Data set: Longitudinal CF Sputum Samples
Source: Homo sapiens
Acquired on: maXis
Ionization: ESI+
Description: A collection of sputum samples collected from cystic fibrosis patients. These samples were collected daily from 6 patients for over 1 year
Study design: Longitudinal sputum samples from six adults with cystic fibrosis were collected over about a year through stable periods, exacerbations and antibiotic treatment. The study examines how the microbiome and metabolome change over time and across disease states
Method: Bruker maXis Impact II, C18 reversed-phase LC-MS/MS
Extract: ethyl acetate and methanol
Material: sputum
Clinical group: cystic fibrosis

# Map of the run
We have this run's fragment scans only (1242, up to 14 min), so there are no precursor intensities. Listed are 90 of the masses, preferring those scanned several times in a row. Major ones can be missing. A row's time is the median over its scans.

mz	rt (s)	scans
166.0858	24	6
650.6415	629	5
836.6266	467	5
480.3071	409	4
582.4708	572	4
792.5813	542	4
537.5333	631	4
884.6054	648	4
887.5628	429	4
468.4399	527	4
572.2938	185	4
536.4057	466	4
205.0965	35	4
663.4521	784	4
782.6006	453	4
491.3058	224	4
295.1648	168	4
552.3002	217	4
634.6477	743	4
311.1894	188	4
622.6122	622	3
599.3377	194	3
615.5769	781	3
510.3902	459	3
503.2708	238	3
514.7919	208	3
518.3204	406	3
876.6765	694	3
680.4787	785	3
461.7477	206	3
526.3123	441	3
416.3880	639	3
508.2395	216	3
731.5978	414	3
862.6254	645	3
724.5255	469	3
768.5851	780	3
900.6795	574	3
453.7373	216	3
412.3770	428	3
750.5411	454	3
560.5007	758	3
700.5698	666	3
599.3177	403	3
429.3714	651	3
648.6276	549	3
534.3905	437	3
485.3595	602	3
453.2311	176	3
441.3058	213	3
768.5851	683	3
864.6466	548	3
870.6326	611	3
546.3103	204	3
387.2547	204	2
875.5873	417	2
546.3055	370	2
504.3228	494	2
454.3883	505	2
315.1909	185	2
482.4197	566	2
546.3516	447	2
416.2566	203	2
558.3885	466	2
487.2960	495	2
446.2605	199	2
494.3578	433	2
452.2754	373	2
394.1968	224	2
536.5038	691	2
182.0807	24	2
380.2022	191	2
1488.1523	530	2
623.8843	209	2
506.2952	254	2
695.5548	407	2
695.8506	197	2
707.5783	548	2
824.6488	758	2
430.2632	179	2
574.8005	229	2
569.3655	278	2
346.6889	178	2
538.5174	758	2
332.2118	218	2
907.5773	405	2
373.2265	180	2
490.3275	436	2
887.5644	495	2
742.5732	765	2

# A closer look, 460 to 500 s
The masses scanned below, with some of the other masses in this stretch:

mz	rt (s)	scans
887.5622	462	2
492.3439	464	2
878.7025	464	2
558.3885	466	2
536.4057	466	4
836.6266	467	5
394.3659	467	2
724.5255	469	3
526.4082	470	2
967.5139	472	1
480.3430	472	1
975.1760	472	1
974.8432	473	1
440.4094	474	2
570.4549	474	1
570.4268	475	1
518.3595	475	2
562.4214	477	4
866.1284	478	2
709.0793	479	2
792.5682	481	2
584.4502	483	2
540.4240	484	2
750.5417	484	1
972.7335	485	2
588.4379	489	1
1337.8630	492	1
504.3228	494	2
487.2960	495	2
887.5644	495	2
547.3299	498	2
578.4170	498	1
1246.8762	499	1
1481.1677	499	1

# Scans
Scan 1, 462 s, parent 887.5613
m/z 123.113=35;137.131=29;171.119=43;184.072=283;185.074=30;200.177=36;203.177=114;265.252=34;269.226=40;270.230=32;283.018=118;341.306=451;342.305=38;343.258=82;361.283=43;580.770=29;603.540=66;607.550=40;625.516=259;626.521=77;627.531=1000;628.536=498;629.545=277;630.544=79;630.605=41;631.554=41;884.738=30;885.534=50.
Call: Best ion formula, uncertain: C47H84O13P+. A better scan would help confirm this.
Fragment ions: 269.226 = C20H29+ | 627.531 = C41H71O4+

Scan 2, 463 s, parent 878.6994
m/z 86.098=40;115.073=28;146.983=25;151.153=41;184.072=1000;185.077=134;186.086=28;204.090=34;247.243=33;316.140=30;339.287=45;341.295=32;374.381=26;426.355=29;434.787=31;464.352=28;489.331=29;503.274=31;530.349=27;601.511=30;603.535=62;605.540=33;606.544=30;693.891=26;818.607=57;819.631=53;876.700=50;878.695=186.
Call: Likely the lipid PC O-44:5 (C52H96NO7P, [M+H]+). A better scan would help confirm this.
Fragment ions: 184.072 = C5H15NO4P+ | 339.287 = C21H39O3+ | 603.535 = C39H71O4+ | 878.695 = C52H97NO7P+ precursor

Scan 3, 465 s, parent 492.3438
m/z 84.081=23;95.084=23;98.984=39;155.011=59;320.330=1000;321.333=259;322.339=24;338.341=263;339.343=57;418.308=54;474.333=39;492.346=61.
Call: Likely the lipid LPE O-20:2 (C25H50NO6P, [M+H]+).
Fragment ions: 320.330 = C22H42N+ | 338.341 = C22H44NO+ | 418.308 = C22H45NO4P+ (C3H6O2 lost) | 492.346 = C25H51NO6P+ precursor

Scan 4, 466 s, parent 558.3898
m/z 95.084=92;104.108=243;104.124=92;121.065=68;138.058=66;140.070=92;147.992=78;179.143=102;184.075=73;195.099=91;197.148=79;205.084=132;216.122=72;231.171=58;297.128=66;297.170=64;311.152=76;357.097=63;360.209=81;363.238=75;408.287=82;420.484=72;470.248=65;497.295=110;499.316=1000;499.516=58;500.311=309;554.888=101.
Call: Likely formula C28H58NO6P ([M+Na]+, ion C28H58NNaO6P+). A better scan would help confirm this.
Fragment ions: 121.065 = C8H9O+ | 140.070 = C7H10NO2+ | 179.143 = C12H19O+ | 195.099 = C9H16NaO3+ | 205.084 = C12H13O3+ | 499.316 = C25H49NaO6P+ (C3H9N lost) | 500.311 = C24H48NNaO6P+ (C4H10 lost)

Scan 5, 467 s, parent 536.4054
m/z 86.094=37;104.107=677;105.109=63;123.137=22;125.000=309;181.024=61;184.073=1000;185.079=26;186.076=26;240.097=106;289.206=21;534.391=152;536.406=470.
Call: Comes out with scan 4, and the two masses fit one molecule, C28H58NO6P, as [M+Na]+ there and [M+H]+ here. A weak lead: LPC O-20:1, C28H58NO6P, [M+H]+.
Fragment ions: 104.107 = C5H14NO+ | 125.000 = C2H6O4P+ | 184.073 = C5H15NO4P+ | 536.406 = C28H59NO6P+ precursor

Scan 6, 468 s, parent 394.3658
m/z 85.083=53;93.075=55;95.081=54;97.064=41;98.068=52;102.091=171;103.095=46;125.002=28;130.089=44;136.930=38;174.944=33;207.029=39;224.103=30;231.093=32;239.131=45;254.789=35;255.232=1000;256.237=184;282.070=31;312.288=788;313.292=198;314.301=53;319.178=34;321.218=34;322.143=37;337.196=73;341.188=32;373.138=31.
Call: Best ion formula, uncertain: C25H48NO2+. A better scan would help confirm this.
Fragment ions: 97.064 = C6H9O+ | 102.091 = C5H12NO+ | 255.232 = C16H31O2+ | 312.288 = C19H38NO2+ (C6H10 lost)

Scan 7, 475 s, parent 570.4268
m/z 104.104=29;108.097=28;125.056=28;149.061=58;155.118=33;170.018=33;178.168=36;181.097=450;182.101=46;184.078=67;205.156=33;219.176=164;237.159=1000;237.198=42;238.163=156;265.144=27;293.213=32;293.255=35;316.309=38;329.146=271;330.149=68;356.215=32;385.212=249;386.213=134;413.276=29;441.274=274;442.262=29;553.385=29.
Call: Best ion formula, uncertain: C34H56N3O4+. This ion alone may not settle the call.
Fragment ions: 181.097 = C9H13N2O2+ | 237.159 = C13H21N2O2+ | 385.212 = C22H29N2O4+ | 441.274 = C26H37N2O4+

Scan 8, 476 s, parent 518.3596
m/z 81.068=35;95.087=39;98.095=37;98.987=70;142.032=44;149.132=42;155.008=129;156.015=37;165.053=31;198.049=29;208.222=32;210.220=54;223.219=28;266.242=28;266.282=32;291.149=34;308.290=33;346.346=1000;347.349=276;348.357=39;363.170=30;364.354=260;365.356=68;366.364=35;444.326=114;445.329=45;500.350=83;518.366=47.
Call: A weak lead: LPE O-22:3, C27H52NO6P, [M+H]+. A better scan would help confirm this.
Fragment ions: 149.132 = C11H17+ | 210.220 = C14H28N+ | 346.346 = C24H44N+ | 500.350 = C27H51NO5P+ (H2O lost)

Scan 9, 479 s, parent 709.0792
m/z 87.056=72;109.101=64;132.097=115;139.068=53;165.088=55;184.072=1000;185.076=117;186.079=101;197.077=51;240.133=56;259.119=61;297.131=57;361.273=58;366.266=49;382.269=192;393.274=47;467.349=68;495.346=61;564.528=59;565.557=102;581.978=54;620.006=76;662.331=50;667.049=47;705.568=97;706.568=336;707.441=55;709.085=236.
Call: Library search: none. Formula: undetermined. Low-mass fragments fit 109.101 C8H13+, 87.056 C3H7N2O+.

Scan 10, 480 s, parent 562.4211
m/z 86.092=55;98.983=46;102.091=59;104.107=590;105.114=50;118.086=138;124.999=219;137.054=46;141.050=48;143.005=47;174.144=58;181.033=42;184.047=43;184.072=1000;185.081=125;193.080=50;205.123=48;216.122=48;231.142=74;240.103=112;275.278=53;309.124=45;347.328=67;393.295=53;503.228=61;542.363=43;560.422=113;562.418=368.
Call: Likely formula C30H60NO6P ([M+H]+, ion C30H61NO6P+).

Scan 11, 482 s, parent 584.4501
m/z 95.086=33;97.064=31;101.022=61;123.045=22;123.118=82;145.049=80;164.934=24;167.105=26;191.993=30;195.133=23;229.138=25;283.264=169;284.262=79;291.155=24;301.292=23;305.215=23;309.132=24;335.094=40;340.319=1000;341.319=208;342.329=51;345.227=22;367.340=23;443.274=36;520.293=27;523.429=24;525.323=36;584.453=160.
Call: Best ion formula, uncertain: C33H62NO7+. A better scan would help confirm this.
Fragment ions: 145.049 = C6H9O4+ | 340.319 = C21H42NO2+ | 584.453 = C33H62NO7+ precursor

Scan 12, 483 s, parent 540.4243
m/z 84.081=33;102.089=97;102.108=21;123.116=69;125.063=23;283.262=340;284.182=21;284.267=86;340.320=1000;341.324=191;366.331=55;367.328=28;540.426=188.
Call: Likely formula C31H57NO6 ([M+H]+, ion C31H58NO6+). Likely class: Fatty Acyls.
Structure candidates for C31H57NO6 [M+H]+, most likely first: CCCCCCCCCCCCCCCC(=O)OCCN1C(C)(C)CC(OC(=O)CCC(=O)O)CC1(C)C (in silico) (23%) | something else (77%)
Fragment ions: 123.116 = C9H15+ | 283.262 = C18H35O2+ | 340.320 = C21H42NO2+ | 540.426 = C31H58NO6+ precursor

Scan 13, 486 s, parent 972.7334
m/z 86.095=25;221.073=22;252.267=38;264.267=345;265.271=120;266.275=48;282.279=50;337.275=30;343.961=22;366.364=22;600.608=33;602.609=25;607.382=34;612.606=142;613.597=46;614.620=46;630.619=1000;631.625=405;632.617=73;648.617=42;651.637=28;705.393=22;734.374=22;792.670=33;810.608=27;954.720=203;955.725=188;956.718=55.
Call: The ion is C54H102NO13+. Likely class: Sphingolipids.
Fragment ions: 264.267 = C18H34N+ | 282.279 = C18H36NO+ | 612.606 = C42H78NO+ | 614.620 = C42H80NO+ | 954.720 = C54H100NO12+ (H2O lost) | 955.725 = C54H101NO12+•

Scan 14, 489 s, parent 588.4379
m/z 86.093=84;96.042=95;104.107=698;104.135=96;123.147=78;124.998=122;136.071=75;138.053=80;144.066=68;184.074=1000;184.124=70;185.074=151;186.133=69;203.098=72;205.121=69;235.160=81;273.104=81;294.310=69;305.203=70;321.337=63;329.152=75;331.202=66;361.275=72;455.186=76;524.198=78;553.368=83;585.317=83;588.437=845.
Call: Best ion formula, uncertain: C32H63NO6P+.

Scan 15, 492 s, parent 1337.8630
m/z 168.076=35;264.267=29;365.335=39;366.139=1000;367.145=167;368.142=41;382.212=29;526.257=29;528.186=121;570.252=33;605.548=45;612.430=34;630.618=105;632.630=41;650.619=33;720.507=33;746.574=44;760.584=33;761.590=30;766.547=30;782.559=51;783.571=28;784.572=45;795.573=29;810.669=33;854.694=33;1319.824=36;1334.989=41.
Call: Likely formula C68H124N2O23 ([M+H]+, ion C68H125N2O23+). Likely class: Sphingolipids.
Structure candidates for C68H124N2O23 [M+H]+, most likely first: Gb4Cer d18:1/24:1, CCCCCCCCC=CCCCCCCCCCCCCCC(=O)NC(COC1OC(CO)C(OC2OC(CO)C(OC3OC(CO)C(O)C(OC4OC(CO)C(O)C(O)C4NC(C)=O)C3O)C(O)C2O)C(O)C1O)C(O)C=CCCCCCCCCCCCCC (15%) | GA1 d18:1/24:1, CCCCCCCCC=CCCCCCCCCCCCCCC(=O)NC(COC1OC(CO)C(OC2OC(CO)C(OC3OC(CO)C(O)C(OC4OC(CO)C(O)C(O)C4O)C3NC(C)=O)C(O)C2O)C(O)C1O)C(O)C=CCCCCCCCCCCCCC (13%) | GA1 d20:0/22:2, CCCCCC=CCC=CCCCCCCCCCCCC(=O)NC(COC1OC(CO)C(OC2OC(CO)C(OC3OC(CO)C(O)C(OC4OC(CO)C(O)C(O)C4O)C3NC(C)=O)C(O)C2O)C(O)C1O)C(O)CCCCCCCCCCCCCCCCC (7%) | iGb4Cer d18:1/24:1, CCCCCCCCC=CCCCCCCCCCCCCCC(=O)NC(COC1OC(CO)C(OC2OC(CO)C(O)C(OC3OC(CO)C(O)C(OC4OC(CO)C(O)C(O)C4NC(C)=O)C3O)C2O)C(O)C1O)C(O)C=CCCCCCCCCCCCCC (6%) | GA1 d20:1/22:1, CCCCCCCCC=CCCCCCCCCCCCC(=O)NC(COC1OC(CO)C(OC2OC(CO)C(OC3OC(CO)C(O)C(OC4OC(CO)C(O)C(O)C4O)C3NC(C)=O)C(O)C2O)C(O)C1O)C(O)C=CCCCCCCCCCCCCCCC (5%) | something else (54%)
Fragment ions: 366.139 = C14H24NO10+

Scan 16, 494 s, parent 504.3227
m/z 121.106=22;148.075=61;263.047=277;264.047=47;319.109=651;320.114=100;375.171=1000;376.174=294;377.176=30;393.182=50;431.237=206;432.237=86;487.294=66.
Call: Tentatively CC(C)(C)c1cc2c(c(C(C)(C)C)c1)OP(=O)(O)Oc1c(cc(C(C)(C)C)cc1C(C)(C)C)C2 (C29H43O4P, [M+NH4]+).
Structure candidates for C29H43O4P [M+NH4]+, most likely first: CC(C)(C)c1cc2c(c(C(C)(C)C)c1)OP(=O)(O)Oc1c(cc(C(C)(C)C)cc1C(C)(C)C)C2 (59%) | something else (41%)
Fragment ions: 263.047 = C13H12O4P+ | 319.109 = C17H20O4P+ | 375.171 = C21H28O4P+ | 487.294 = C29H44O4P+ (NH3 lost)

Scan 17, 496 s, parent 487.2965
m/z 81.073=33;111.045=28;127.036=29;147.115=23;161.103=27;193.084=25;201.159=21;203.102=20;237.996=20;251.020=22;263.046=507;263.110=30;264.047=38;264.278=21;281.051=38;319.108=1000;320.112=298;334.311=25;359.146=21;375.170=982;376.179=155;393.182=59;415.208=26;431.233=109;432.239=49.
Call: Appears at about the same time as scan 16, and the two masses fit one molecule, C29H43O4P, as [M+NH4]+ there and [M+H]+ here. Tentatively CC(C)(C)c1cc2c(c(C(C)(C)C)c1)OP(=O)(O)Oc1c(cc(C(C)(C)C)cc1C(C)(C)C)C2 (C29H43O4P, [M+H]+).
Structure candidates for C29H43O4P [M+H]+, most likely first: CC(C)(C)c1cc2c(c(C(C)(C)C)c1)OP(=O)(O)Oc1c(cc(C(C)(C)C)cc1C(C)(C)C)C2 (57%) | something else (43%)
Fragment ions: 263.046 = C13H12O4P+ | 319.108 = C17H20O4P+ | 375.170 = C21H28O4P+ | 376.179 = C21H29O4P+• | 431.233 = C25H36O4P+ (C4H8 lost)

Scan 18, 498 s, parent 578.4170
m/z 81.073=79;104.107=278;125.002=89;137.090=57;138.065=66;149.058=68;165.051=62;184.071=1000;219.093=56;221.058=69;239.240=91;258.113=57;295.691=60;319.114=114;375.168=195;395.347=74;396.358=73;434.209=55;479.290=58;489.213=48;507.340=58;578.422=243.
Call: The ion is C30H61NO7P+.

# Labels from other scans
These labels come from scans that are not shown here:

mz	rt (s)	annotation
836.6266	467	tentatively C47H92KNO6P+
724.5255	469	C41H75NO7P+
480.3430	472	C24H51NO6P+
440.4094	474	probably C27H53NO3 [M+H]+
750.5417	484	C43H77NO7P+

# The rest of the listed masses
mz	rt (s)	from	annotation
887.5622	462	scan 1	tentatively C47H84O13P+
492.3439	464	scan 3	likely LPE O-20:2, C25H50NO6P [M+H]+
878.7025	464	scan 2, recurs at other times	likely PC O-44:5, C52H96NO7P [M+H]+ (perhaps background, or a peak's tail)
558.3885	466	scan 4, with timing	probably [M+Na]+ of the molecule that gives 536.4057 (tentatively LPC O-20:1)
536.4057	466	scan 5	tentatively LPC O-20:1, C28H58NO6P [M+H]+
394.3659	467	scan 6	tentatively C25H48NO2+
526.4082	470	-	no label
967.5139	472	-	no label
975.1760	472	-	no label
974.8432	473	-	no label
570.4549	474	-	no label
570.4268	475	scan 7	tentatively C34H56N3O4+
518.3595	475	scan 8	tentatively LPE O-22:3, C27H52NO6P [M+H]+
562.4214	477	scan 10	probably C30H60NO6P [M+H]+
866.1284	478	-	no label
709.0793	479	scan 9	no label
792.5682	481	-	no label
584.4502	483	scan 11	tentatively C33H62NO7+
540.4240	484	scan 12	probably C31H57NO6 [M+H]+
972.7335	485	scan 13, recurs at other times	C54H102NO13+ (perhaps background, or a peak's tail)
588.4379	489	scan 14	tentatively C32H63NO6P+
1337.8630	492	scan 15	probably C68H124N2O23 [M+H]+
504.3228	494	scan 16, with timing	probably [M+NH4]+ of the molecule that gives 487.2960 (C29H43O4P), usually a lab contaminant
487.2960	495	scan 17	tentatively CC(C)(C)c1cc2c(c(C(C)(C)C)c1)OP(=O)(O)Oc1c(cc(C(C)(C)C)cc1C(C)(C)C)C2, C29H43O4P [M+H]+, usually a lab contaminant
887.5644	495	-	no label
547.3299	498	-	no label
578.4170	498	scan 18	probably C30H61NO7P+
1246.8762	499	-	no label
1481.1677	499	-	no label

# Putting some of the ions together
- At 466 s, 2 masses probably come from one molecule, tentatively LPC O-20:1 (C28H58NO6P): 536.4057 [M+H]+ and 558.3885 [M+Na]+.
- At 495 s, 2 masses probably come from one molecule, tentatively CC(C)(C)c1cc2c(c(C(C)(C)C)c1)OP(=O)(O)Oc1c(cc(C(C)(C)C)cc1C(C)(C)C)C2 (C29H43O4P), usually a lab contaminant: 487.2960 [M+H]+ and 504.3228 [M+NH4]+.